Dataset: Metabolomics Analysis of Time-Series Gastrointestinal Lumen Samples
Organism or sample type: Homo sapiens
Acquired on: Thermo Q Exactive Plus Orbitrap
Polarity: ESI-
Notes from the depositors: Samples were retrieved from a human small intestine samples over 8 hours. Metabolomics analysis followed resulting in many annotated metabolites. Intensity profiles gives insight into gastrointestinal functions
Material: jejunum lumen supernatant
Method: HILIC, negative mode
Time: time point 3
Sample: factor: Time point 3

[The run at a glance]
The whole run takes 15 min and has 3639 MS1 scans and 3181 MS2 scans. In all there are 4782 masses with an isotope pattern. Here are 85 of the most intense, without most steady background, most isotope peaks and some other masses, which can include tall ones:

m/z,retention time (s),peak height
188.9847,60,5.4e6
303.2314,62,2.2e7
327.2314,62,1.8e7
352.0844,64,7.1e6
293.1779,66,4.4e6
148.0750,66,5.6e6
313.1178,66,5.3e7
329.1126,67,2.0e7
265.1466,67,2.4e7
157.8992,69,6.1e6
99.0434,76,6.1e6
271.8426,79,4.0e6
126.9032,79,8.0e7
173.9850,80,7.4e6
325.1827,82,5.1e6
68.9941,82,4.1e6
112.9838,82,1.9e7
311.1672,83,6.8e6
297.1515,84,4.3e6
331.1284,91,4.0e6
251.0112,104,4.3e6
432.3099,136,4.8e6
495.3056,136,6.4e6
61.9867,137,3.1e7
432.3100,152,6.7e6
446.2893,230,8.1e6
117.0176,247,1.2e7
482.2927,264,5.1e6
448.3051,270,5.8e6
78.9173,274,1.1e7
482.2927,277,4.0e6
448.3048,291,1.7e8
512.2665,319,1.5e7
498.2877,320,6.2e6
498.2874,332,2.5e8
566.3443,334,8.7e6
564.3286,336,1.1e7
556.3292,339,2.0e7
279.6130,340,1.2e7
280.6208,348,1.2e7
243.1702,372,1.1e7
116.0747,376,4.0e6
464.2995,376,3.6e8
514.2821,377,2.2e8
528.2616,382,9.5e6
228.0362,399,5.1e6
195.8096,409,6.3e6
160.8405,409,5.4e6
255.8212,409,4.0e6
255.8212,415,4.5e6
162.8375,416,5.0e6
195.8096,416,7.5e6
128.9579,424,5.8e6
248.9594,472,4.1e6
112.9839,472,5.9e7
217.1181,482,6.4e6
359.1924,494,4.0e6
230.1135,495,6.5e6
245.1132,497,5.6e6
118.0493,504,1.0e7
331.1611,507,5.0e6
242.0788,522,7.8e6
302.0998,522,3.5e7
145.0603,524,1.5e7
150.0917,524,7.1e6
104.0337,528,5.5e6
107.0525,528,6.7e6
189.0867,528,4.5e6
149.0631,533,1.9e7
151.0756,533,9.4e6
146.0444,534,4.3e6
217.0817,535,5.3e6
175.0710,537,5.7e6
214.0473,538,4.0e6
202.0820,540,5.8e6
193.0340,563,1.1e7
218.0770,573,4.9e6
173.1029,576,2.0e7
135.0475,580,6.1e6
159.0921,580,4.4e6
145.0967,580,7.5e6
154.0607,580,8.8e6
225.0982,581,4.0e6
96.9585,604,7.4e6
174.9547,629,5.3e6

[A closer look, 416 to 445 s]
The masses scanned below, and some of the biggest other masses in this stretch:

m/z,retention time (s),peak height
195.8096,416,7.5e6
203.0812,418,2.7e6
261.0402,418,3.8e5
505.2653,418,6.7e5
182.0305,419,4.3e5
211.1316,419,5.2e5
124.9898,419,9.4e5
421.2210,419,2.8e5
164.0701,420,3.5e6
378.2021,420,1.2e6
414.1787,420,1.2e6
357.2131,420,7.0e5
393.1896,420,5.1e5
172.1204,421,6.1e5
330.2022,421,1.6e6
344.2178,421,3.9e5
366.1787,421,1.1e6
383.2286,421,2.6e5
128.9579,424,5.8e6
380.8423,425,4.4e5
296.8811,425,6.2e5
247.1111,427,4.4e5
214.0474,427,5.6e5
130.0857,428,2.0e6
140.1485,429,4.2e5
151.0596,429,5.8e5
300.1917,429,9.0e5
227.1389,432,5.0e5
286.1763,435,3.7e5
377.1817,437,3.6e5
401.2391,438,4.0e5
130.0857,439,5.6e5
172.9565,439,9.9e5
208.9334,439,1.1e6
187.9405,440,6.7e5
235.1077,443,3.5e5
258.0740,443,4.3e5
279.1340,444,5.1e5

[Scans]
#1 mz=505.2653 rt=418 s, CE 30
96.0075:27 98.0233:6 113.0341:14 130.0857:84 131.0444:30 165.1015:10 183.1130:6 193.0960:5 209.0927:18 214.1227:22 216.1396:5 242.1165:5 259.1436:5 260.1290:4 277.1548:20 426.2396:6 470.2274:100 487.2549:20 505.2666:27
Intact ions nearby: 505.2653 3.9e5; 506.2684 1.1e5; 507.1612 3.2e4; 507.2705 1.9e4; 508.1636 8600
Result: Neutral losses: H2O + NH3 to 470.2274. Tentative formulas, best first: C23H42N2O8P-, score 0.60; C22H41N4O7S-, score 0.11. The first would be C23H43N2O8P as [M-H]-. Assuming C23H42N2O8P-: assigned product ions: 487.2549 C23H40N2O7P-, 470.2274 C23H37NO7P-, 426.2396 C22H37NO5P-, 242.1165 C15H16NO2-, 214.1227 C14H16NO-, 209.0927 C8H18O4P-, 193.0960 C10H13N2O2-, 165.1015 C9H13N2O-, 131.0444 C4H7N2O3-, 130.0857 C6H12NO2-, 113.0341 C4H5N2O2-, 98.0233 C4H4NO2-, 96.0075 C4H2NO2-. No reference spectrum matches.

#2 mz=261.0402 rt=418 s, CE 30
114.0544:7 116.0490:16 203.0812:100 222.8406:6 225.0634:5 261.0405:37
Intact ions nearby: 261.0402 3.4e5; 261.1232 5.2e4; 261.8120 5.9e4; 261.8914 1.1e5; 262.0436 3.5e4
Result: No confident formula. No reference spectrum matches.

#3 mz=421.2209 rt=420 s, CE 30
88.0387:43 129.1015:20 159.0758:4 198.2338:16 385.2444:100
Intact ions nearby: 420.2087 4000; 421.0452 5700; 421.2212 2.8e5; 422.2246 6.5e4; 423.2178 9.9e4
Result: Neutral losses: HCl to 385.2444. No confident formula. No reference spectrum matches.

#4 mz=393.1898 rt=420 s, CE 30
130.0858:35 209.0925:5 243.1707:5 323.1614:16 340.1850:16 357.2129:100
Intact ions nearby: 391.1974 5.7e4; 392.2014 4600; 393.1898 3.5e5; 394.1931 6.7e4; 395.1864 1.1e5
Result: [M+Cl]- of C16H30N4O5; a weak lead is Asn-Leu-Ile, CCC(C)C(NC(=O)C(CC(C)C)NC(=O)C(N)CC(N)=O)C(=O)O or something close to it. Another ion of the same compound would help confirm this. Estimated probability 0.50.
Peaks:
- m/z 130.0858 C6H12NO2-
- m/z 243.1707 C12H23N2O3- (loss of C4H7ClN2O2)
- m/z 357.2129 C16H29N4O5- (loss of HCl)

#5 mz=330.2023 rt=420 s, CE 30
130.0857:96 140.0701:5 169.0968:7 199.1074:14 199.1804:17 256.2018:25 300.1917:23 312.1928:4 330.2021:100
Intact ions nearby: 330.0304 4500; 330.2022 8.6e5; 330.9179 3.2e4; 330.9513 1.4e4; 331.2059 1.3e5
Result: Ion formula C15H28N3O5-; adduct and structure open. Estimated probability 1.00.
Peaks:
- m/z 130.0857 C6H12NO2-
- m/z 140.0701 C7H10NO2- (loss of C8H18N2O3)
- m/z 169.0968 C8H13N2O2- (loss of C7H15NO3)
- m/z 199.1074 C9H15N2O3- (loss of C6H13NO2)
- m/z 199.1804 C11H23N2O- (loss of C4H5NO4)
- m/z 300.1917 C14H26N3O4- (loss of CH2O)
- m/z 330.2021 C15H28N3O5- (precursor)

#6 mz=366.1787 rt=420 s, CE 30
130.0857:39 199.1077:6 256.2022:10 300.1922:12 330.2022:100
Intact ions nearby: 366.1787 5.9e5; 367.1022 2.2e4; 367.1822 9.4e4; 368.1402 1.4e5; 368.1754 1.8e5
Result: C15H29ClN3O5-; most likely C15H29N3O5 as [M+Cl]-. No structure assigned. Estimated probability 0.93.
Structure candidates for C15H29N3O5 [M+Cl]-, most likely first:
- Ser-Ile-Leu, CCC(C)C(NC(=O)C(N)CO)C(=O)NC(CC(C)C)C(=O)O, p=8%
- Ser-Leu-Leu, CC(C)CC(NC(=O)C(CC(C)C)NC(=O)C(N)CO)C(=O)O, p=5%
- none of these, p=87%
Peaks:
- m/z 130.0857 C6H12NO2-
- m/z 199.1077 C9H15N2O3- (loss of C6H14ClNO2)
- m/z 256.2022 C13H26N3O2- (loss of C2H3ClO3)
- m/z 330.2022 C15H28N3O5- (loss of HCl)

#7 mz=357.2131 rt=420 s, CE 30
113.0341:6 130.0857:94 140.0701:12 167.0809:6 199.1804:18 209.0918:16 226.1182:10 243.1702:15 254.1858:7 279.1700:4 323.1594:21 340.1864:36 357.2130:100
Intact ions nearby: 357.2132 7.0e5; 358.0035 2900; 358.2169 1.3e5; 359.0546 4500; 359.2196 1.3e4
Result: Appears at about the same time as scan 4, and together they fit one molecule, C16H30N4O5, as [M+Cl]- there and [M-H]- here. The ion is then C16H29N4O5-.
Peaks:
- m/z 113.0341 C4H5N2O2-
- m/z 130.0857 C6H12NO2-
- m/z 140.0701 C7H10NO2-
- m/z 167.0809 C8H11N2O2- (loss of C8H18N2O3)
- m/z 199.1804 C11H23N2O- (loss of C5H6N2O4)
- m/z 209.0918 C10H13N2O3- (loss of C6H16N2O2)
- m/z 226.1182 C10H16N3O3- (loss of C6H13NO2)
- m/z 243.1702 C12H23N2O3- (loss of C4H6N2O2)
- m/z 254.1858 C13H24N3O2- (loss of C3H5NO3)
- m/z 279.1700 C15H23N2O3- (loss of CH6N2O2)
- m/z 340.1864 C16H26N3O5- (loss of NH3)
- m/z 357.2130 C16H29N4O5- (precursor)

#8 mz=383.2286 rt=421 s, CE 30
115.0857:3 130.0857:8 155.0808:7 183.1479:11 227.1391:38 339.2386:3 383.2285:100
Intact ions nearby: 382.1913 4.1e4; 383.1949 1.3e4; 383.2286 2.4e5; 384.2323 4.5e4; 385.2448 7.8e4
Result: C18H31N4O5-; most likely C18H32N4O5 as [M-H]-. No structure assigned. Estimated probability 0.74.
Structure candidates for C18H32N4O5 [M-H]-, most likely first:
- CCC(C)C(NC(=O)C1CCCN1C(=O)C(NC(=O)CN)C(C)C)C(=O)O (in silico), p=8%
- CCC(C)C(NC(=O)C1CCCN1C(=O)CNC(=O)C(N)C(C)C)C(=O)O (in silico), p=3%
- none of these, p=89%
Peaks:
- m/z 115.0857 C5H11N2O-
- m/z 130.0857 C6H12NO2-
- m/z 155.0808 C7H11N2O2-
- m/z 183.1479 C10H19N2O-
- m/z 227.1391 C11H19N2O3- (loss of C7H12N2O2)
- m/z 339.2386 C17H31N4O3- (loss of CO2)
- m/z 383.2285 C18H31N4O5- (precursor)

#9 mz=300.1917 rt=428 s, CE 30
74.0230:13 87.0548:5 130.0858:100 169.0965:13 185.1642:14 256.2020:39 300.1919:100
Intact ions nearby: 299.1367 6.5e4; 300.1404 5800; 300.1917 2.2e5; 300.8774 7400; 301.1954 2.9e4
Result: C14H26N3O4-; most likely C14H27N3O4 as [M-H]-. No structure assigned. Estimated probability 0.97.
Structure candidates for C14H27N3O4 [M-H]-, most likely first:
- Ala-Val-Leu, CC(C)CC(NC(=O)C(NC(=O)C(C)N)C(C)C)C(=O)O, p=23%
- Ala-Val-Ile, CCC(C)C(NC(=O)C(NC(=O)C(C)N)C(C)C)C(=O)O, p=17%
- none of these, p=60%
Peaks:
- m/z 74.0230 C2H4NO2-
- m/z 87.0548 C3H7N2O-
- m/z 130.0858 C6H12NO2- (loss of C8H14N2O2)
- m/z 169.0965 C8H13N2O2- (loss of C6H13NO2)
- m/z 185.1642 C10H21N2O- (loss of C4H5NO3)
- m/z 256.2020 C13H26N3O2- (loss of CO2)
- m/z 300.1919 C14H26N3O4- (precursor)

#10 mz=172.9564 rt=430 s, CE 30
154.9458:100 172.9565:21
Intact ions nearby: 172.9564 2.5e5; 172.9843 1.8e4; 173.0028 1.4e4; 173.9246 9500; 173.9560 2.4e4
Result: Reads as inorganic or metal-containing ion. This scan alone may not settle the call. Estimated probability 0.78.

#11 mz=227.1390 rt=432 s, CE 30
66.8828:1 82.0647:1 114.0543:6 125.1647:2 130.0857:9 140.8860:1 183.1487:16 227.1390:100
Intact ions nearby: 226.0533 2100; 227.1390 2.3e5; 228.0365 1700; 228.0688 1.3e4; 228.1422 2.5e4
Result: C11H19N2O3-; most likely C11H20N2O3 as [M-H]-. No structure assigned. Estimated probability 0.97. Class: Carboxylic acids and derivatives.
Peaks:
- m/z 82.0647 C5H8N- (loss of C6H11NO3)
- m/z 114.0543 C5H8NO2- (loss of C6H11NO)
- m/z 130.0857 C6H12NO2- (loss of C5H7NO)
- m/z 183.1487 C10H19N2O- (loss of CO2)
- m/z 227.1390 C11H19N2O3- (precursor)

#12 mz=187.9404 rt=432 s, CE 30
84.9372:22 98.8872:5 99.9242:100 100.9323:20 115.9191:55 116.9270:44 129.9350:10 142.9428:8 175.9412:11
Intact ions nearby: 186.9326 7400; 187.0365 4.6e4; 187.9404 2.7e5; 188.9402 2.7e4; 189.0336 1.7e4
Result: Reads as inorganic or metal-containing ion. Estimated probability 0.80.

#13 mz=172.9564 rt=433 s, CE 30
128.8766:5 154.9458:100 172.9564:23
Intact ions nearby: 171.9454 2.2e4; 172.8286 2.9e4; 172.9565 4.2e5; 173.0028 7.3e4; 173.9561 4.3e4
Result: Reads as inorganic or metal-containing ion. This scan alone may not settle the call. Estimated probability 0.78.

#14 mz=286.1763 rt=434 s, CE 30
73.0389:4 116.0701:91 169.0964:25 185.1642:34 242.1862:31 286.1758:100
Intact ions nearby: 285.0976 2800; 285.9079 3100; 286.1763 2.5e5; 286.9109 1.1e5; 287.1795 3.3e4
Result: Neutral losses: CO2 to 242.1862. Tentative formulas, best first: C13H24N3O4-, score 0.86. The first would be C13H25N3O4 as [M-H]-. Assuming C13H24N3O4-: fragments: 242.1862 C12H24N3O2-, 185.1642 C10H21N2O-, 169.0964 C8H13N2O2-, 116.0701 C5H10NO2-, 73.0389 C2H5N2O-. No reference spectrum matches.

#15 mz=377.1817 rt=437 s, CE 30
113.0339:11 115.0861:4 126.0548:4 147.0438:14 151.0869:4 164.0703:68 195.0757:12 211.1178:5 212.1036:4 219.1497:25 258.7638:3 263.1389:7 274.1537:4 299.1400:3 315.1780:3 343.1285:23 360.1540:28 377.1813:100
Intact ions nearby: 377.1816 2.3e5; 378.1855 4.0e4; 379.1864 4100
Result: Best ion formula, uncertain: C18H25N4O5-. Estimated probability 0.87.
Structure candidates for C18H26N4O5 [M-H]-, most likely first:
- Asn-Val-Phe, CC(C)C(NC(=O)C(N)CC(N)=O)C(=O)NC(Cc1ccccc1)C(=O)O, p=34%
- Val-Asn-Phe, CC(C)C(N)C(=O)NC(CC(N)=O)C(=O)NC(Cc1ccccc1)C(=O)O, p=6%
- none of these, p=60%
Peaks:
- m/z 113.0339 C4H5N2O2-
- m/z 115.0861 C5H11N2O-
- m/z 126.0548 C6H8NO2-
- m/z 147.0438 C9H7O2-
- m/z 151.0869 C8H11N2O-
- m/z 164.0703 C9H10NO2-
- m/z 195.0757 C9H11N2O3- (loss of C9H14N2O2)
- m/z 211.1178 C9H15N4O2- (loss of C9H10O3)
- m/z 219.1497 C13H19N2O- (loss of C5H6N2O4)
- m/z 263.1389 C14H19N2O3- (loss of C4H6N2O2)
- m/z 274.1537 C15H20N3O2- (loss of C3H5NO3)
- m/z 315.1780 C17H23N4O2- (loss of CH2O3)
- m/z 360.1540 C18H22N3O5- (loss of NH3)
- m/z 377.1813 C18H25N4O5- (precursor)

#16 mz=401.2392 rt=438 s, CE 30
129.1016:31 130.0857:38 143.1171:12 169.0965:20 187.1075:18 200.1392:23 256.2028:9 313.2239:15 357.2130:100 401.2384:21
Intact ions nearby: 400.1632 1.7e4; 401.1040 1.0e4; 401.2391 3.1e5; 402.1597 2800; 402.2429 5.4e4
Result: C18H33N4O6-; most likely C18H34N4O6 as [M-H]-. No structure assigned. Estimated probability 0.99.
Peaks:
- m/z 129.1016 C6H13N2O-
- m/z 130.0857 C6H12NO2-
- m/z 143.1171 C7H15N2O-
- m/z 169.0965 C8H13N2O2-
- m/z 187.1075 C8H15N2O3-
- m/z 200.1392 C9H18N3O2-
- m/z 357.2130 C16H29N4O5- (loss of C2H4O)
- m/z 401.2384 C18H33N4O6- (precursor)

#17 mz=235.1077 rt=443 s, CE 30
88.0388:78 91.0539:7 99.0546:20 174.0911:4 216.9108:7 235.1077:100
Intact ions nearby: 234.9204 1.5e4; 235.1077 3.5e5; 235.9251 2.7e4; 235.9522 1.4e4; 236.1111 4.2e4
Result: C12H15N2O3-; most likely C12H16N2O3 as [M-H]-. No structure assigned. Estimated probability 0.96.
Peaks:
- m/z 88.0388 C3H6NO2- (loss of C9H9NO)
- m/z 91.0539 C7H7- (loss of C5H8N2O3)
- m/z 99.0546 C4H7N2O- (loss of C8H8O2)
- m/z 174.0911 C11H12NO- (loss of CH3NO2)
- m/z 235.1077 C12H15N2O3- (precursor)

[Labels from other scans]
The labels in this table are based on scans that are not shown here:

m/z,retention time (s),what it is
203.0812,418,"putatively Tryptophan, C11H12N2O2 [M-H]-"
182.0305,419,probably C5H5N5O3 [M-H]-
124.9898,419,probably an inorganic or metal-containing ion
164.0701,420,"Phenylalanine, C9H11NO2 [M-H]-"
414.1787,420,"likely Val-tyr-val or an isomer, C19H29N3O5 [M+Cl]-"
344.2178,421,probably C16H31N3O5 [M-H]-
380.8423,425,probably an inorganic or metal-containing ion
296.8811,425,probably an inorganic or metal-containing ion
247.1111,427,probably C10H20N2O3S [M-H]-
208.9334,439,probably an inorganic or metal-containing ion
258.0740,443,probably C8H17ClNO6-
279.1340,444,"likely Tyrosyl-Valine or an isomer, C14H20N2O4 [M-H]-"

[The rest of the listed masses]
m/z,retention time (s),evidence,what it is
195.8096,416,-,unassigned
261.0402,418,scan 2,unassigned
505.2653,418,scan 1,unassigned
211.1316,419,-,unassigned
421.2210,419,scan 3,unassigned
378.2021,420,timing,probably [M-H]- of the molecule that gives 414.1787 (likely Val-tyr-val or an isomer)
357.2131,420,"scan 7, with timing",probably [M-H]- of the molecule that gives 393.1896 (tentatively Asn-Leu-Ile or an isomer)
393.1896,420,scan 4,"tentatively Asn-Leu-Ile or an isomer, C16H30N4O5 [M+Cl]-"
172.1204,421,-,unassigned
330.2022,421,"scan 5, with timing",probably [M-H]- of the molecule that gives 366.1787 (C15H29N3O5)
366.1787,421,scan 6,probably C15H29N3O5 [M+Cl]-
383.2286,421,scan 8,probably C18H32N4O5 [M-H]-
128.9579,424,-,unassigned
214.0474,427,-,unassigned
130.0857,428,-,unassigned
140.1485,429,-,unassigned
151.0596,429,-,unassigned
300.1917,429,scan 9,probably C14H27N3O4 [M-H]-
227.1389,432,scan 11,probably C11H20N2O3 [M-H]-
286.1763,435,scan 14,unassigned
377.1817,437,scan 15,tentatively C18H25N4O5-
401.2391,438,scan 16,probably C18H34N4O6 [M-H]-
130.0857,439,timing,probably an in-source fragment of the molecule that gives 401.2391 (C18H34N4O6)
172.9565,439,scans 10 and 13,probably an inorganic or metal-containing ion
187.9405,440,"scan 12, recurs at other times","probably an inorganic or metal-containing ion (perhaps background, or a peak's tail)"
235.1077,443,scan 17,probably C12H16N2O3 [M-H]-

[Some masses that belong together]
- At 420 s, 2 masses probably come from one molecule, likely Val-tyr-val or an isomer (C19H29N3O5): 414.1787 [M+Cl]- and 378.2021 [M-H]-.
- At 420 s, 2 masses probably come from one molecule, tentatively Asn-Leu-Ile or an isomer (C16H30N4O5): 393.1896 [M+Cl]- and 357.2131 [M-H]-.
- At 421 s, 2 masses probably come from one molecule, C15H29N3O5: 366.1787 [M+Cl]- and 330.2022 [M-H]-.
- At 438 s, 2 masses probably come from one molecule, C18H34N4O6: 401.2391 [M-H]- and 130.0857 fragment.